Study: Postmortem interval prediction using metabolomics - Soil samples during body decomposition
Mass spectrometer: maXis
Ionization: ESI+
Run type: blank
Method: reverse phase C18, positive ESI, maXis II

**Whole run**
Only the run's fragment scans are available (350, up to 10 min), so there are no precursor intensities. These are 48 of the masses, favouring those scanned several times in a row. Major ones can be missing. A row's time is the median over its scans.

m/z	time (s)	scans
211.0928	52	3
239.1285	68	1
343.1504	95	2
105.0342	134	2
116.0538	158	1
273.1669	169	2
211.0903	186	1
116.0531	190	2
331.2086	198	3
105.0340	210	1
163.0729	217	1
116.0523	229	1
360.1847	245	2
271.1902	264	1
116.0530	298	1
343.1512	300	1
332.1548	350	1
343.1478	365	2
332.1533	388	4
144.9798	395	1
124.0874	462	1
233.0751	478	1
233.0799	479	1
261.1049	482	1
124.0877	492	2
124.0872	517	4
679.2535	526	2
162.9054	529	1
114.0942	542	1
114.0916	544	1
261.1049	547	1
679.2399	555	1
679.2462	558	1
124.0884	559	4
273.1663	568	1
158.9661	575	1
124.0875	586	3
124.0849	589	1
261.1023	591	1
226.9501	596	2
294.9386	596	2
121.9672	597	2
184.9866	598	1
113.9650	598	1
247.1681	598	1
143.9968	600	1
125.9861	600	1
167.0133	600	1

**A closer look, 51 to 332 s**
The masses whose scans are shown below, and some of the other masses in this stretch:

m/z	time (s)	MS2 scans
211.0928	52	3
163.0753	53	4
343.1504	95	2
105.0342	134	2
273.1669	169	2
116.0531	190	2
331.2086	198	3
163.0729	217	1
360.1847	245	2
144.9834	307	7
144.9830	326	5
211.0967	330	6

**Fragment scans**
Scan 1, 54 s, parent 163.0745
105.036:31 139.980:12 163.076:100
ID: Ion formula probably C10H11O2+. This scan alone may not settle the call.

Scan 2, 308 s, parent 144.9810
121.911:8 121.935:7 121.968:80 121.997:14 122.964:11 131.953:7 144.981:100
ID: Ion formula probably C2H7ClO3P+. Much of the strong signal is not assigned to this ion.

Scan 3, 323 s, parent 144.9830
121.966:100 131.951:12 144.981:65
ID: Reads as inorganic or metal-containing ion. Confidence 0.80.

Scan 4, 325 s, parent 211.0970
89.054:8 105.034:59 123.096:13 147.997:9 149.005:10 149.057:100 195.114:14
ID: The ion is C11H15O4+. This scan alone may not settle the call. Much of the strong signal is not assigned to this ion.

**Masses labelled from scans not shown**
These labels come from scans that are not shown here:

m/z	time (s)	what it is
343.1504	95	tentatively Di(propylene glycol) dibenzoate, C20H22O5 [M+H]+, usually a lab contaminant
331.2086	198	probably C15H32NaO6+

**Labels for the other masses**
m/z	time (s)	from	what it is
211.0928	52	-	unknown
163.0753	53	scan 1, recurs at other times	tentatively C10H11O2+ (perhaps background, or a peak's tail)
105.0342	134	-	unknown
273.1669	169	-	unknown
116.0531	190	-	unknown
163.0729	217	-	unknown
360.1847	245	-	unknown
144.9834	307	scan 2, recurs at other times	tentatively C2H7ClO3P+ (the spectrum may be mixed) (perhaps background, or a peak's tail)
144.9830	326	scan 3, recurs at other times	probably an inorganic or metal-containing ion (perhaps background, or a peak's tail)
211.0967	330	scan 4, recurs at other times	probably C11H15O4+ (the spectrum may be mixed) (perhaps background, or a peak's tail)